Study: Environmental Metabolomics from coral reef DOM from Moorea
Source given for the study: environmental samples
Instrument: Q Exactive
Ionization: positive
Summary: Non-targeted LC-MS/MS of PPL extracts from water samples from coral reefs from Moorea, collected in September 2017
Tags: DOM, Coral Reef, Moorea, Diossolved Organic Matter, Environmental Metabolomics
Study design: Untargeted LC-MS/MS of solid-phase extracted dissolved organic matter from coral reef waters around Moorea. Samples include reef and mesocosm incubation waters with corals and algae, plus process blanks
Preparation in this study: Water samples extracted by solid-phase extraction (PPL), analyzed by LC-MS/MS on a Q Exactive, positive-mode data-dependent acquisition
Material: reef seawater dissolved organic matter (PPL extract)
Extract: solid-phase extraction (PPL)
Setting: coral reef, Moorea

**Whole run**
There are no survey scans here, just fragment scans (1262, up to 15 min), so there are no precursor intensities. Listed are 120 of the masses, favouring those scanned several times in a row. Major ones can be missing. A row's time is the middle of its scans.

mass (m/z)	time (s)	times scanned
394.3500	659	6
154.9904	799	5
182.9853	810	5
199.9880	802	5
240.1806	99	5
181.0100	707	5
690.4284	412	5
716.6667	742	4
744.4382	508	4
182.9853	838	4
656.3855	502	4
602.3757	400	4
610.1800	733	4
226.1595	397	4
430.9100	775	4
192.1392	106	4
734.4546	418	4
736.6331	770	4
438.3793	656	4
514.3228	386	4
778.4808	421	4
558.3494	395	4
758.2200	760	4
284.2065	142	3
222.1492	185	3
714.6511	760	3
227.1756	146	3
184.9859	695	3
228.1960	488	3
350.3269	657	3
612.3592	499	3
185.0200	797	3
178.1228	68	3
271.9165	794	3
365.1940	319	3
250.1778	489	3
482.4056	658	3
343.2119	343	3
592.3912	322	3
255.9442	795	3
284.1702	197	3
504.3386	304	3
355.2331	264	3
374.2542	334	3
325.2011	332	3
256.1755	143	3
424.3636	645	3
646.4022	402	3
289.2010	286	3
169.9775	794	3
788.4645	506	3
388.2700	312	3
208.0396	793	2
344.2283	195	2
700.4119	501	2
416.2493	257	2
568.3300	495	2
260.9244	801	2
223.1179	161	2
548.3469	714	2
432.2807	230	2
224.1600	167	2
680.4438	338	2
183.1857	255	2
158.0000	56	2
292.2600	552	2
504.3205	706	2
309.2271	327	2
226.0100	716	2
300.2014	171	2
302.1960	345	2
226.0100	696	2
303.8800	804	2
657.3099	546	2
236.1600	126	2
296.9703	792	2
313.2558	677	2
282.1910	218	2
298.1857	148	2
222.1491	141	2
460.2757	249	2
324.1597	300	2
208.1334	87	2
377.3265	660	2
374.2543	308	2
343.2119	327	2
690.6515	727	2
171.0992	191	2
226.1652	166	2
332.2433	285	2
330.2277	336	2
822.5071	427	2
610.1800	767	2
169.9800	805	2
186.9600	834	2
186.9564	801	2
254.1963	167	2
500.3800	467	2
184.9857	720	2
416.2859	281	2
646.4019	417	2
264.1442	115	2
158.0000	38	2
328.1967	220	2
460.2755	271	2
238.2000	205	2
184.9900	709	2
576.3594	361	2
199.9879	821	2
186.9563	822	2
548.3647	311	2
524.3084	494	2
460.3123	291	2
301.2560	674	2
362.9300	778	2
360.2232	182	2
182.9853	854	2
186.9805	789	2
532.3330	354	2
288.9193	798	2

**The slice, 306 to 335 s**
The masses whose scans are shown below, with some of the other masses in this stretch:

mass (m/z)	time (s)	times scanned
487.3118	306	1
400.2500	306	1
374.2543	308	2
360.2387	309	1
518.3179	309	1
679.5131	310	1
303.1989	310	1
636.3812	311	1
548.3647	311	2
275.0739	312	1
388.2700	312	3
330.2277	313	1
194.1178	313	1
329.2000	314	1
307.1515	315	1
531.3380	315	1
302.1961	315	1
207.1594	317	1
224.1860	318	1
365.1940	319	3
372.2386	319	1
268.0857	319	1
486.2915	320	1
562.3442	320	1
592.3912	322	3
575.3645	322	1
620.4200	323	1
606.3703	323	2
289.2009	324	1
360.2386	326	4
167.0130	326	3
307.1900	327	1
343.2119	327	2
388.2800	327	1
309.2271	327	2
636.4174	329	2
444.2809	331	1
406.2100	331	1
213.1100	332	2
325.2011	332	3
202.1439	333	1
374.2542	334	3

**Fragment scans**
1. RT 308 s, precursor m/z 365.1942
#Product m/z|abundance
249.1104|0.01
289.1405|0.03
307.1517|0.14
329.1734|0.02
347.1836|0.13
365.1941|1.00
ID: Likely formula C18H30O6 ([M+Na]+, ion C18H30NaO6+).
Peaks:
  m/z 249.1104 C12H18NaO4+
  m/z 289.1405 C15H22NaO4+ (loss of C3H8O2)
  m/z 307.1517 C15H24NaO5+ (loss of C3H6O)
  m/z 347.1836 C18H28NaO5+ (loss of H2O)
  m/z 365.1941 precursor
Ranked candidates for C18H30O6 [M+Na]+:
  2,3-Dinor-TXB2 (LMFA03030003), CCCCCC(O)C=CC1OC(O)CC(O)C1CC=CCC(=O)O (6%)
  2,3-Dinor-6-keto-prostaglandin F1 a, CCCCCC(O)C=CC1C(O)CC(O)C1CC(=O)CCC(=O)O (5%)
  not listed (89%)

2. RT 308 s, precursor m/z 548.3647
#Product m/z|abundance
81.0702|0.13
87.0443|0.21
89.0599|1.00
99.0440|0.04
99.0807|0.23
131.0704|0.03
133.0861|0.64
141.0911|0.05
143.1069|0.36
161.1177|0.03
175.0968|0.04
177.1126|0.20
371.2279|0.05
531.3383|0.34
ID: Likely formula C24H50O12 ([M+NH4]+, ion C24H54NO12+). Class: Organooxygen compounds.
Peaks:
  m/z 81.0702 C6H9+
  m/z 87.0443 C4H7O2+
  m/z 89.0599 C4H9O2+
  m/z 99.0440 C5H7O2+
  m/z 99.0807 C6H11O+
  m/z 133.0861 C6H13O3+
  m/z 141.0911 C8H13O2+
  m/z 143.1069 C8H15O2+
  m/z 177.1126 C8H17O4+
  m/z 371.2279 C16H35O9+
  m/z 531.3383 C24H51O12+ (loss of NH3)

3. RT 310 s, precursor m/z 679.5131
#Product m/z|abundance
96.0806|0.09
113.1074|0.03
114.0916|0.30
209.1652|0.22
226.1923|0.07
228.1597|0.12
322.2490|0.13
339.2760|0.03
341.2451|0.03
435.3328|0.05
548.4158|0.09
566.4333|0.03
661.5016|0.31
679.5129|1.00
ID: The ion is C36H67N6O6+.
Peaks:
  m/z 96.0806 C6H10N+
  m/z 113.1074 C6H13N2+
  m/z 114.0916 C6H12NO+
  m/z 209.1652 C12H21N2O+
  m/z 226.1923 C12H24N3O+
  m/z 228.1597 C12H22NO3+
  m/z 322.2490 C18H32N3O2+
  m/z 339.2760 C18H35N4O2+
  m/z 341.2451 C19H29N6+
  m/z 435.3328 C24H43N4O3+
  m/z 548.4158 C30H54N5O4+
  m/z 566.4333 C35H56N3O3+
  m/z 661.5016 C36H65N6O5+ (loss of H2O)
  m/z 679.5129 precursor

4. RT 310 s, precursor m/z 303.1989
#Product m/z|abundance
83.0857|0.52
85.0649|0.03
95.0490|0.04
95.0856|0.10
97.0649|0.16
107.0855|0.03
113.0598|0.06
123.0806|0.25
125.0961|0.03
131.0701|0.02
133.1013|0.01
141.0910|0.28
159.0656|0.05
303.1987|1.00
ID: Candidate ion formulas, none certain: C16H31O3S+ 0.85. Assuming C16H31O3S+: peaks explained: 141.0910 C8H13O2+, 125.0961 C8H13O+, 123.0806 C8H11O+, 113.0598 C6H9O2+, 107.0855 C8H11+, 97.0649 C6H9O+, 95.0856 C7H11+, 95.0490 C6H7O+, 85.0649 C5H9O+, 83.0857 C6H11+.

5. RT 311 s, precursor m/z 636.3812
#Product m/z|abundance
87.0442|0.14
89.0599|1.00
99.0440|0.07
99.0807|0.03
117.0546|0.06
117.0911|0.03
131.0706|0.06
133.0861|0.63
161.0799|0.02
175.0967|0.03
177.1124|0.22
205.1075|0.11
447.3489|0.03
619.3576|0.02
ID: Likely formula C27H54O15 ([M+NH4]+, ion C27H58NO15+).
Peaks:
  m/z 87.0442 C4H7O2+
  m/z 89.0599 C4H9O2+
  m/z 99.0440 C5H7O2+
  m/z 117.0546 C5H9O3+
  m/z 131.0706 C6H11O3+
  m/z 133.0861 C6H13O3+
  m/z 177.1124 C8H17O4+
  m/z 205.1075 C9H17O5+
Ranked candidates for C27H54O15 [M+NH4]+:
  O=C(O)CCOCCOCCOCCOCCOCCOCCOCCOCCOCCOCCOCCOCCO (18%)
  COC(=O)COCCOCCOCCOCCOCCOCCOCCOCCOCCOCCOCCOCCO (13%)
  O=COCCOCCOCCOCCOCCOCCOCCOCCOCCOCCOCCOCCOCCO (in silico) (5%)
  not listed (64%)

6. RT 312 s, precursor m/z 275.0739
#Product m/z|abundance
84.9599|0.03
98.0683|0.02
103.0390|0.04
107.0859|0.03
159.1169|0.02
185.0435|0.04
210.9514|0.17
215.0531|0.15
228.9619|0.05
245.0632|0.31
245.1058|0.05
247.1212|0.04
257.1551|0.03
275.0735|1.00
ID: Ion formula probably C9H16NaO8+.
Peaks:
  m/z 103.0390 C4H7O3+
  m/z 215.0531 C7H12NaO6+ (loss of C2H4O2)
  m/z 245.0632 C8H14NaO7+ (loss of CH2O)
  m/z 275.0735 precursor
Ranked candidates for C9H16O8 [M+Na]+:
  acetyloxymethoxymethoxymethoxymethoxymethyl acetate, CC(=O)OCOCOCOCOCOC(C)=O (35%)
  CC(=O)OCOCOC(CO)CC(=O)OCO (4%)
  not listed (61%)

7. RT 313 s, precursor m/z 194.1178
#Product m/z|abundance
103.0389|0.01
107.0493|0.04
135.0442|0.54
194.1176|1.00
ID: The ion is C11H16NO2+.
Peaks:
  m/z 107.0493 C7H7O+ (loss of C4H9NO)
  m/z 135.0442 C8H7O2+ (loss of C3H9N)
  m/z 194.1176 precursor

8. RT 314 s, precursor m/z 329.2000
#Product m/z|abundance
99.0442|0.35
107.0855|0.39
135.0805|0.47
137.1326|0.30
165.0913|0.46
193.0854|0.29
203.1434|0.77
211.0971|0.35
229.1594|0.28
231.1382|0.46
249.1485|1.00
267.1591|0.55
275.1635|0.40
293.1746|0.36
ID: Fragments with one fitting formula: 165.0913 C10H13O2+, 137.1326 C10H17+, 135.0805 C9H11O+, 107.0855 C8H11+, 99.0442 C5H7O2+.

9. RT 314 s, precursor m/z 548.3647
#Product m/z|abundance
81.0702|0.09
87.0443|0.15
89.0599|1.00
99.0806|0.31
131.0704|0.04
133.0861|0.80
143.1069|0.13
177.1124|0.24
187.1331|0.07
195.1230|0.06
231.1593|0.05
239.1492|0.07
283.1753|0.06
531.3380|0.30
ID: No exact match. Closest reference: dodecaethylene glycol, OCCOCCOCCOCCOCCOCCOCCOCCOCCOCCOCCOCCO ([M+NH4]+ 564.3590), shifted by -15.9949 (-O). So [M+NH4]+ of C24H50O12. The link is tentative.
Peaks:
  m/z 87.0443 C4H7O2+
  m/z 89.0599 C4H9O2+
  m/z 131.0704 C6H11O3+
  m/z 133.0861 C6H13O3+
  m/z 177.1124 C8H17O4+
  m/z 531.3380 C24H51O12+ (loss of NH3)

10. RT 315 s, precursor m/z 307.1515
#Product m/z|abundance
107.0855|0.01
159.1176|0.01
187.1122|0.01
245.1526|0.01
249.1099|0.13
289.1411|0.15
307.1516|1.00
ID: The ion is C15H24NaO5+.
Peaks:
  m/z 107.0855 C8H11+
  m/z 159.1176 C12H15+
  m/z 187.1122 C13H15O+
  m/z 249.1099 C12H18NaO4+ (loss of C3H6O)
  m/z 289.1411 C15H22NaO4+ (loss of H2O)
  m/z 307.1516 precursor
Ranked candidates for C15H24O5 [M+Na]+:
  CCC12OC3(O)C(C)C(OC(C(C)C=O)(O1)C3C)C2C (11%)
  not listed (89%)

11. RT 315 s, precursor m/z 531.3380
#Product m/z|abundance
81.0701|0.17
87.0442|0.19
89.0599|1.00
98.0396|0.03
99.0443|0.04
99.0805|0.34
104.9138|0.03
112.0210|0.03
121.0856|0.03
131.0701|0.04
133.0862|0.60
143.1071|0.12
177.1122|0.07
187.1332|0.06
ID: Comes out with scan 2, and together they fit one molecule, C24H50O12, as [M+NH4]+ there and [M+H]+ here. The ion is then C24H51O12+.
Peaks:
  m/z 81.0701 C6H9+
  m/z 87.0442 C4H7O2+
  m/z 89.0599 C4H9O2+
  m/z 99.0443 C5H7O2+
  m/z 99.0805 C6H11O+
  m/z 131.0701 C6H11O3+
  m/z 133.0862 C6H13O3+
  m/z 143.1071 C8H15O2+
  m/z 177.1122 C8H17O4+
  m/z 187.1332 C10H19O3+

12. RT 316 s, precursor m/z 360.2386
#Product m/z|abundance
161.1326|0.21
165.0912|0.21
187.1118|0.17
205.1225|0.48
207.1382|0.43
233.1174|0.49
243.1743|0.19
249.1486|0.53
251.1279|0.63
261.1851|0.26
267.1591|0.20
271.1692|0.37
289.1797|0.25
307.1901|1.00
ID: Likely formula C18H30O6 ([M+NH4]+, ion C18H34NO6+).
Peaks:
  m/z 161.1326 C12H17+
  m/z 165.0912 C10H13O2+
  m/z 187.1118 C13H15O+
  m/z 243.1743 C17H23O+
  m/z 249.1486 C15H21O3+
  m/z 261.1851 C17H25O2+
  m/z 267.1591 C15H23O4+
  m/z 271.1692 C18H23O2+
  m/z 289.1797 C18H25O3+
  m/z 307.1901 C18H27O4+ (loss of 2 H2O + NH3)

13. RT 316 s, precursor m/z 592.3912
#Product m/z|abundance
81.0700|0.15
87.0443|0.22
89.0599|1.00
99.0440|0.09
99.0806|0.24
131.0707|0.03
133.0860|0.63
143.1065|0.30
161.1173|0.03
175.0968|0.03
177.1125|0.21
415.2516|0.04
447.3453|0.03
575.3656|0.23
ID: Likely formula C26H54O13 ([M+NH4]+, ion C26H58NO13+). Class: Organooxygen compounds.
Peaks:
  m/z 81.0700 C6H9+
  m/z 87.0443 C4H7O2+
  m/z 89.0599 C4H9O2+
  m/z 99.0440 C5H7O2+
  m/z 99.0806 C6H11O+
  m/z 133.0860 C6H13O3+
  m/z 143.1065 C8H15O2+
  m/z 177.1125 C8H17O4+
  m/z 575.3656 C26H55O13+ (loss of NH3)

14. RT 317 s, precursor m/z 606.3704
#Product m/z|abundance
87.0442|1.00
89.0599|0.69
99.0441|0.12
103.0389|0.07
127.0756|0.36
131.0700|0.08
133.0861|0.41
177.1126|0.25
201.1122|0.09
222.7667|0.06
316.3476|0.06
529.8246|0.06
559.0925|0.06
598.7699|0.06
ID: Likely formula C26H52O14 ([M+NH4]+, ion C26H56NO14+).
Peaks:
  m/z 87.0442 C4H7O2+
  m/z 89.0599 C4H9O2+
  m/z 99.0441 C5H7O2+
  m/z 103.0389 C4H7O3+
  m/z 127.0756 C7H11O2+
  m/z 131.0700 C6H11O3+
  m/z 133.0861 C6H13O3+
  m/z 177.1126 C8H17O4+
  m/z 201.1122 C10H17O4+
Ranked candidates for C26H52O14 [M+NH4]+:
  CC(=O)OCCOCCOCCOCCOCCOCCOCCOCCOCCOCCOCCOCCO (in silico) (23%)
  not listed (77%)

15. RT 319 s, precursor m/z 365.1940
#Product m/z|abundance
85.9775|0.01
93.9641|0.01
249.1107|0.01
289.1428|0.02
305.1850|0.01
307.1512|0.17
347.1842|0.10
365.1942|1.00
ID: Likely formula C18H30O6 ([M+Na]+, ion C18H30NaO6+).
Peaks:
  m/z 249.1107 C12H18NaO4+
  m/z 307.1512 C15H24NaO5+ (loss of C3H6O)
  m/z 347.1842 C18H28NaO5+ (loss of H2O)
  m/z 365.1942 precursor
Ranked candidates for C18H30O6 [M+Na]+:
  2,3-Dinor-TXB2 (LMFA03030003), CCCCCC(O)C=CC1OC(O)CC(O)C1CC=CCC(=O)O (6%)
  2,3-Dinor-6-keto-prostaglandin F1 a, CCCCCC(O)C=CC1C(O)CC(O)C1CC(=O)CCC(=O)O (5%)
  not listed (89%)

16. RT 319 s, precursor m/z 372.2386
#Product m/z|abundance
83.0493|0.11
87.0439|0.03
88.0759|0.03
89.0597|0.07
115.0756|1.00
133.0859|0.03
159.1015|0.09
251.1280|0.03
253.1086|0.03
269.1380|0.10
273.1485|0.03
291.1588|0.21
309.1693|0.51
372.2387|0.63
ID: Candidate ion formulas, none certain: C19H34NO6+ 0.79. Assuming C19H34NO6+: assigned ions: 309.1693 C17H25O5+, 291.1588 C17H23O4+, 269.1380 C14H21O5+, 159.1015 C8H15O3+, 115.0756 C6H11O2+, 89.0597 C4H9O2+, 83.0493 C5H7O+.

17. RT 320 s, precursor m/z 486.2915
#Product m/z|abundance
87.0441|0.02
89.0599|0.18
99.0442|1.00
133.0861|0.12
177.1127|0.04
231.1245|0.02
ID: Tentatively C=CC(=O)OCCOCCOCCOCCOCCOCCOCCOCCOCCO (C21H40O11, [M+NH4]+).
Peaks:
  m/z 89.0599 C4H9O2+
  m/z 99.0442 C5H7O2+
  m/z 133.0861 C6H13O3+
Ranked candidates for C21H40O11 [M+NH4]+:
  C=CC(=O)OCCOCCOCCOCCOCCOCCOCCOCCOCCO (66%)
  COC=C(C)C(=O)OCCOCCOCCOCCOCCOCCOCCOCCO (6%)
  not listed (28%)

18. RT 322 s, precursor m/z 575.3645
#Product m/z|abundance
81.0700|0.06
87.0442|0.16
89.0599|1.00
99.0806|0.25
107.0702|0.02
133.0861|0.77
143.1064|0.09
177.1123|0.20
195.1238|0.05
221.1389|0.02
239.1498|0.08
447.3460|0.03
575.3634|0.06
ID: Comes out with scan 13, and together they fit one molecule, C26H54O13, as [M+NH4]+ there and [M+H]+ here. The ion is then C26H55O13+.
Peaks:
  m/z 81.0700 C6H9+
  m/z 87.0442 C4H7O2+
  m/z 89.0599 C4H9O2+
  m/z 99.0806 C6H11O+
  m/z 133.0861 C6H13O3+
  m/z 143.1064 C8H15O2+
  m/z 177.1123 C8H17O4+
  m/z 195.1238 C8H19O5+
  m/z 239.1498 C10H23O6+
  m/z 575.3634 precursor

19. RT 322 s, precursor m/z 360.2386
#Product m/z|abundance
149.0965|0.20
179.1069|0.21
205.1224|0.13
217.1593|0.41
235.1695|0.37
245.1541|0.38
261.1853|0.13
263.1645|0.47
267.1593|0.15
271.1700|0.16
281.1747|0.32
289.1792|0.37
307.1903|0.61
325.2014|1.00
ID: The ion is C18H34NO6+.
Peaks:
  m/z 149.0965 C10H13O+
  m/z 179.1069 C11H15O2+
  m/z 217.1593 C15H21O+
  m/z 235.1695 C15H23O2+
  m/z 245.1541 C16H21O2+
  m/z 261.1853 C17H25O2+
  m/z 263.1645 C16H23O3+
  m/z 267.1593 C15H23O4+
  m/z 271.1700 C18H23O2+
  m/z 281.1747 C16H25O4+
  m/z 289.1792 C18H25O3+
  m/z 307.1903 C18H27O4+ (loss of 2 H2O + NH3)
  m/z 325.2014 C18H29O5+ (loss of H2O + NH3)

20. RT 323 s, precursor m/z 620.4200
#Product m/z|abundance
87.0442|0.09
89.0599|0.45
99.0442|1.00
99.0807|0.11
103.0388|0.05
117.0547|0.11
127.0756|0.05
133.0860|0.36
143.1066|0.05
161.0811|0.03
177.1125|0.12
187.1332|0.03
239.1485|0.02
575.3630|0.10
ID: Likely formula C28H58O13 ([M+NH4]+, ion C28H62NO13+). Class: Organooxygen compounds.
Peaks:
  m/z 87.0442 C4H7O2+
  m/z 89.0599 C4H9O2+
  m/z 99.0442 C5H7O2+
  m/z 99.0807 C6H11O+
  m/z 103.0388 C4H7O3+
  m/z 117.0547 C5H9O3+
  m/z 127.0756 C7H11O2+
  m/z 133.0860 C6H13O3+
  m/z 143.1066 C8H15O2+
  m/z 177.1125 C8H17O4+
  m/z 575.3630 C26H55O13+ (loss of C2H7N)
Ranked candidates for C28H58O13 [M+NH4]+:
  CCCCOCCOCCOCCOCCOCCOCCOCCOCCOCCOCCOCCOCCO (10%)
  OCCOCCOCCOCCOCCOCCCCOCCCCOCCOCCOCCOCCOCCO (4%)
  not listed (86%)

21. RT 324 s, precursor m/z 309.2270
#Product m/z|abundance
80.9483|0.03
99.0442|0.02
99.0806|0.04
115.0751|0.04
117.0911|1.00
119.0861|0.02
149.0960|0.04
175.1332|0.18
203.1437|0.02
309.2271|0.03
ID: Likely formula C15H32O6 ([M+H]+, ion C15H33O6+).
Peaks:
  m/z 117.0911 C6H13O2+
  m/z 175.1332 C9H19O3+
  m/z 309.2271 precursor
Ranked candidates for C15H32O6 [M+H]+:
  PPG (5), CC(O)COC(C)COC(C)COC(C)COC(C)CO (20%)
  OCCCOCCCOCCCOCCCOCCCO (10%)
  CC(O)COCC(C)OC(C)COCC(C)OC(C)CO (8%)
  CC(O)COC(C)COCC(C)OCC(C)OCC(C)O (5%)
  CC(O)COCC(C)OCC(C)OCC(C)OCC(C)O (in silico) (3%)
  not listed (54%)

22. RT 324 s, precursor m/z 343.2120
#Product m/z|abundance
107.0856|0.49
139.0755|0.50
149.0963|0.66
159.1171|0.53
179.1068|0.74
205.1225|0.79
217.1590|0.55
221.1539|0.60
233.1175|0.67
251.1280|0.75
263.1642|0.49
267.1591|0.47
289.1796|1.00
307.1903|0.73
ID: Elutes with scan 12, and together they fit one molecule, C18H30O6, as [M+NH4]+ there and [M+H]+ here. The ion is then C18H31O6+.
Peaks:
  m/z 107.0856 C8H11+
  m/z 139.0755 C8H11O2+
  m/z 149.0963 C10H13O+
  m/z 159.1171 C12H15+
  m/z 179.1068 C11H15O2+
  m/z 217.1590 C15H21O+
  m/z 221.1539 C14H21O2+
  m/z 263.1642 C16H23O3+
  m/z 267.1591 C15H23O4+ (loss of C3H8O2)
  m/z 289.1796 C18H25O3+ (loss of 3 H2O)
  m/z 307.1903 C18H27O4+ (loss of 2 H2O)

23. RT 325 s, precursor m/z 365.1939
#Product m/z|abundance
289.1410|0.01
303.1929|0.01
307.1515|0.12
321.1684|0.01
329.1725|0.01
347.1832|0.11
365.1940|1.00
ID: Likely formula C18H30O6 ([M+Na]+, ion C18H30NaO6+).
Peaks:
  m/z 289.1410 C15H22NaO4+ (loss of C3H8O2)
  m/z 303.1929 C17H28NaO3+ (loss of CH2O3)
  m/z 307.1515 C15H24NaO5+ (loss of C3H6O)
  m/z 321.1684 C16H26NaO5+ (loss of C2H4O)
  m/z 347.1832 C18H28NaO5+ (loss of H2O)
  m/z 365.1940 precursor
Ranked candidates for C18H30O6 [M+Na]+:
  2,3-Dinor-TXB2 (LMFA03030003), CCCCCC(O)C=CC1OC(O)CC(O)C1CC=CCC(=O)O (6%)
  2,3-Dinor-6-keto-prostaglandin F1 a, CCCCCC(O)C=CC1C(O)CC(O)C1CC(=O)CCC(=O)O (5%)
  not listed (89%)

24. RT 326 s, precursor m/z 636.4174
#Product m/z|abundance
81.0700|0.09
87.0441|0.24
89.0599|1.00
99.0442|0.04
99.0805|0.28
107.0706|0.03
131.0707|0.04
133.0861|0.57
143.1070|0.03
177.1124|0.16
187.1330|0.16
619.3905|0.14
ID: Likely formula C28H58O14 ([M+NH4]+, ion C28H62NO14+).
Peaks:
  m/z 81.0700 C6H9+
  m/z 87.0441 C4H7O2+
  m/z 89.0599 C4H9O2+
  m/z 99.0442 C5H7O2+
  m/z 99.0805 C6H11O+
  m/z 133.0861 C6H13O3+
  m/z 177.1124 C8H17O4+
  m/z 187.1330 C10H19O3+
  m/z 619.3905 C28H59O14+ (loss of NH3)

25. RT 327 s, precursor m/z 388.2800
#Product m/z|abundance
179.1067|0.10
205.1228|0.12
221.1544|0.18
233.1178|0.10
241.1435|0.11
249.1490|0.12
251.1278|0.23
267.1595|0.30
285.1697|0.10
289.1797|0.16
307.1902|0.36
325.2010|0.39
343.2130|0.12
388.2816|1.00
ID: Unknown.

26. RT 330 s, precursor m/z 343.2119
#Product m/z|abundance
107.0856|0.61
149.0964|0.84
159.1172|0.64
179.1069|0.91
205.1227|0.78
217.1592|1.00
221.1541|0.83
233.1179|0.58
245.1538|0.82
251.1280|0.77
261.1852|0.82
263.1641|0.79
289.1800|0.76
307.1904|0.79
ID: This mass peaks at the same time as that of scan 12, and the two masses fit one molecule, C18H30O6, as [M+NH4]+ there and [M+H]+ here. That would make the ion C18H31O6+.
Peaks:
  m/z 107.0856 C8H11+
  m/z 149.0964 C10H13O+
  m/z 159.1172 C12H15+
  m/z 179.1069 C11H15O2+
  m/z 217.1592 C15H21O+
  m/z 221.1541 C14H21O2+
  m/z 245.1538 C16H21O2+
  m/z 261.1852 C17H25O2+
  m/z 263.1641 C16H23O3+
  m/z 289.1800 C18H25O3+ (loss of 3 H2O)
  m/z 307.1904 C18H27O4+ (loss of 2 H2O)

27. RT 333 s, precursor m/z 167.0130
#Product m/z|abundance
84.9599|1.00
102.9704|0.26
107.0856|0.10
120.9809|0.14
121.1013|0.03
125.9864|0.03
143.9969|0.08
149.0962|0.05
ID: Likely inorganic or metal-containing ion.

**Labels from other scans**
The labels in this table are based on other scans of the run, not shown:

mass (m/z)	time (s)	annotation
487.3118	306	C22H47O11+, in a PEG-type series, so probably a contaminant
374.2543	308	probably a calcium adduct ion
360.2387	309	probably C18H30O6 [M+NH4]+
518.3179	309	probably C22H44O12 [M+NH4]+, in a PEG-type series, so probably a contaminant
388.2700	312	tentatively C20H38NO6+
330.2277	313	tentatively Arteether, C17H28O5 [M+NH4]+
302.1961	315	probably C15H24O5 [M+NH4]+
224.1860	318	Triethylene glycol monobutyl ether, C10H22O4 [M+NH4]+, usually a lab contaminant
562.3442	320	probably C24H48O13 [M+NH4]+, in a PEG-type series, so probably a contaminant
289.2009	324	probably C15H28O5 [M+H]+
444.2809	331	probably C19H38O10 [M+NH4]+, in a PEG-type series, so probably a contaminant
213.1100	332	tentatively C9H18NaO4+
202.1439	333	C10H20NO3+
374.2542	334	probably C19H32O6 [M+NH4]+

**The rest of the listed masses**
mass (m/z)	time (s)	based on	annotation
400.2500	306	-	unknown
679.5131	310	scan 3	C36H67N6O6+
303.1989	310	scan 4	unknown
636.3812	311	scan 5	probably C27H54O15 [M+NH4]+, in a PEG-type series, so probably a contaminant
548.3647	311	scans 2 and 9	probably C24H50O12 [M+NH4]+, in a PEG-type series, so probably a contaminant
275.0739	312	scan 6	tentatively C9H16NaO8+
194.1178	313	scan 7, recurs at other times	C11H16NO2+ (perhaps background, or a peak's tail)
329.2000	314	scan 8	unknown
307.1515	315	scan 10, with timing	probably [M+Na]+ of the molecule that gives 302.1961 (C15H24O5)
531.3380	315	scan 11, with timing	probably [M+H]+ of the molecule that gives 548.3647 (C24H50O12), in a PEG-type series, so probably a contaminant
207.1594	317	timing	probably [M+H]+ of the molecule that gives 224.1860 (Triethylene glycol monobutyl ether), usually a lab contaminant
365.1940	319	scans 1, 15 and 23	probably C18H30O6 [M+Na]+
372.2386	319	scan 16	unknown
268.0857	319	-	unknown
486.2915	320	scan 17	tentatively C=CC(=O)OCCOCCOCCOCCOCCOCCOCCOCCOCCO, C21H40O11 [M+NH4]+, usually a lab contaminant
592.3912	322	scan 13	probably C26H54O13 [M+NH4]+, in a PEG-type series, so probably a contaminant
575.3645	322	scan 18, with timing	probably [M+H]+ of the molecule that gives 592.3912 (C26H54O13), in a PEG-type series, so probably a contaminant
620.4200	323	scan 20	probably C28H58O13 [M+NH4]+
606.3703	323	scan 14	probably C26H52O14 [M+NH4]+
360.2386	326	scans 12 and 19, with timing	probably [M+NH4]+ of the molecule that gives 343.2119 (C18H30O6)
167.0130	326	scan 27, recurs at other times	probably an inorganic or metal-containing ion (perhaps background, or a peak's tail)
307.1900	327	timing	probably [M+H-2H2O]+ of the molecule that gives 343.2119 (C18H30O6)
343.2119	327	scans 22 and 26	probably C18H30O6 [M+H]+
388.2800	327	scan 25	unknown
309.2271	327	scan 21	probably C15H32O6 [M+H]+
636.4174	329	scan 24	probably C28H58O14 [M+NH4]+, in a PEG-type series, so probably a contaminant
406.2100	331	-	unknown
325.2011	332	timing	probably [M+H-H2O]+ of the molecule that gives 343.2119 (C18H30O6)

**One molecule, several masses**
- At 311 s, 2 masses probably come from one molecule, C24H50O12, in a PEG-type series, so probably a contaminant: 548.3647 [M+NH4]+ and 531.3380 [M+H]+.
- At 315 s, 2 masses probably come from one molecule, C15H24O5: 302.1961 [M+NH4]+ and 307.1515 [M+Na]+.
- At 318 s, 2 masses probably come from one molecule, Triethylene glycol monobutyl ether (C10H22O4), usually a lab contaminant: 224.1860 [M+NH4]+ and 207.1594 [M+H]+.
- At 322 s, 2 masses probably come from one molecule, C26H54O13, in a PEG-type series, so probably a contaminant: 592.3912 [M+NH4]+ and 575.3645 [M+H]+.
- At 327 s, 4 masses probably come from one molecule, C18H30O6: 343.2119 [M+H]+, 360.2386 [M+NH4]+, 325.2011 [M+H-H2O]+ and 307.1900 [M+H-2H2O]+.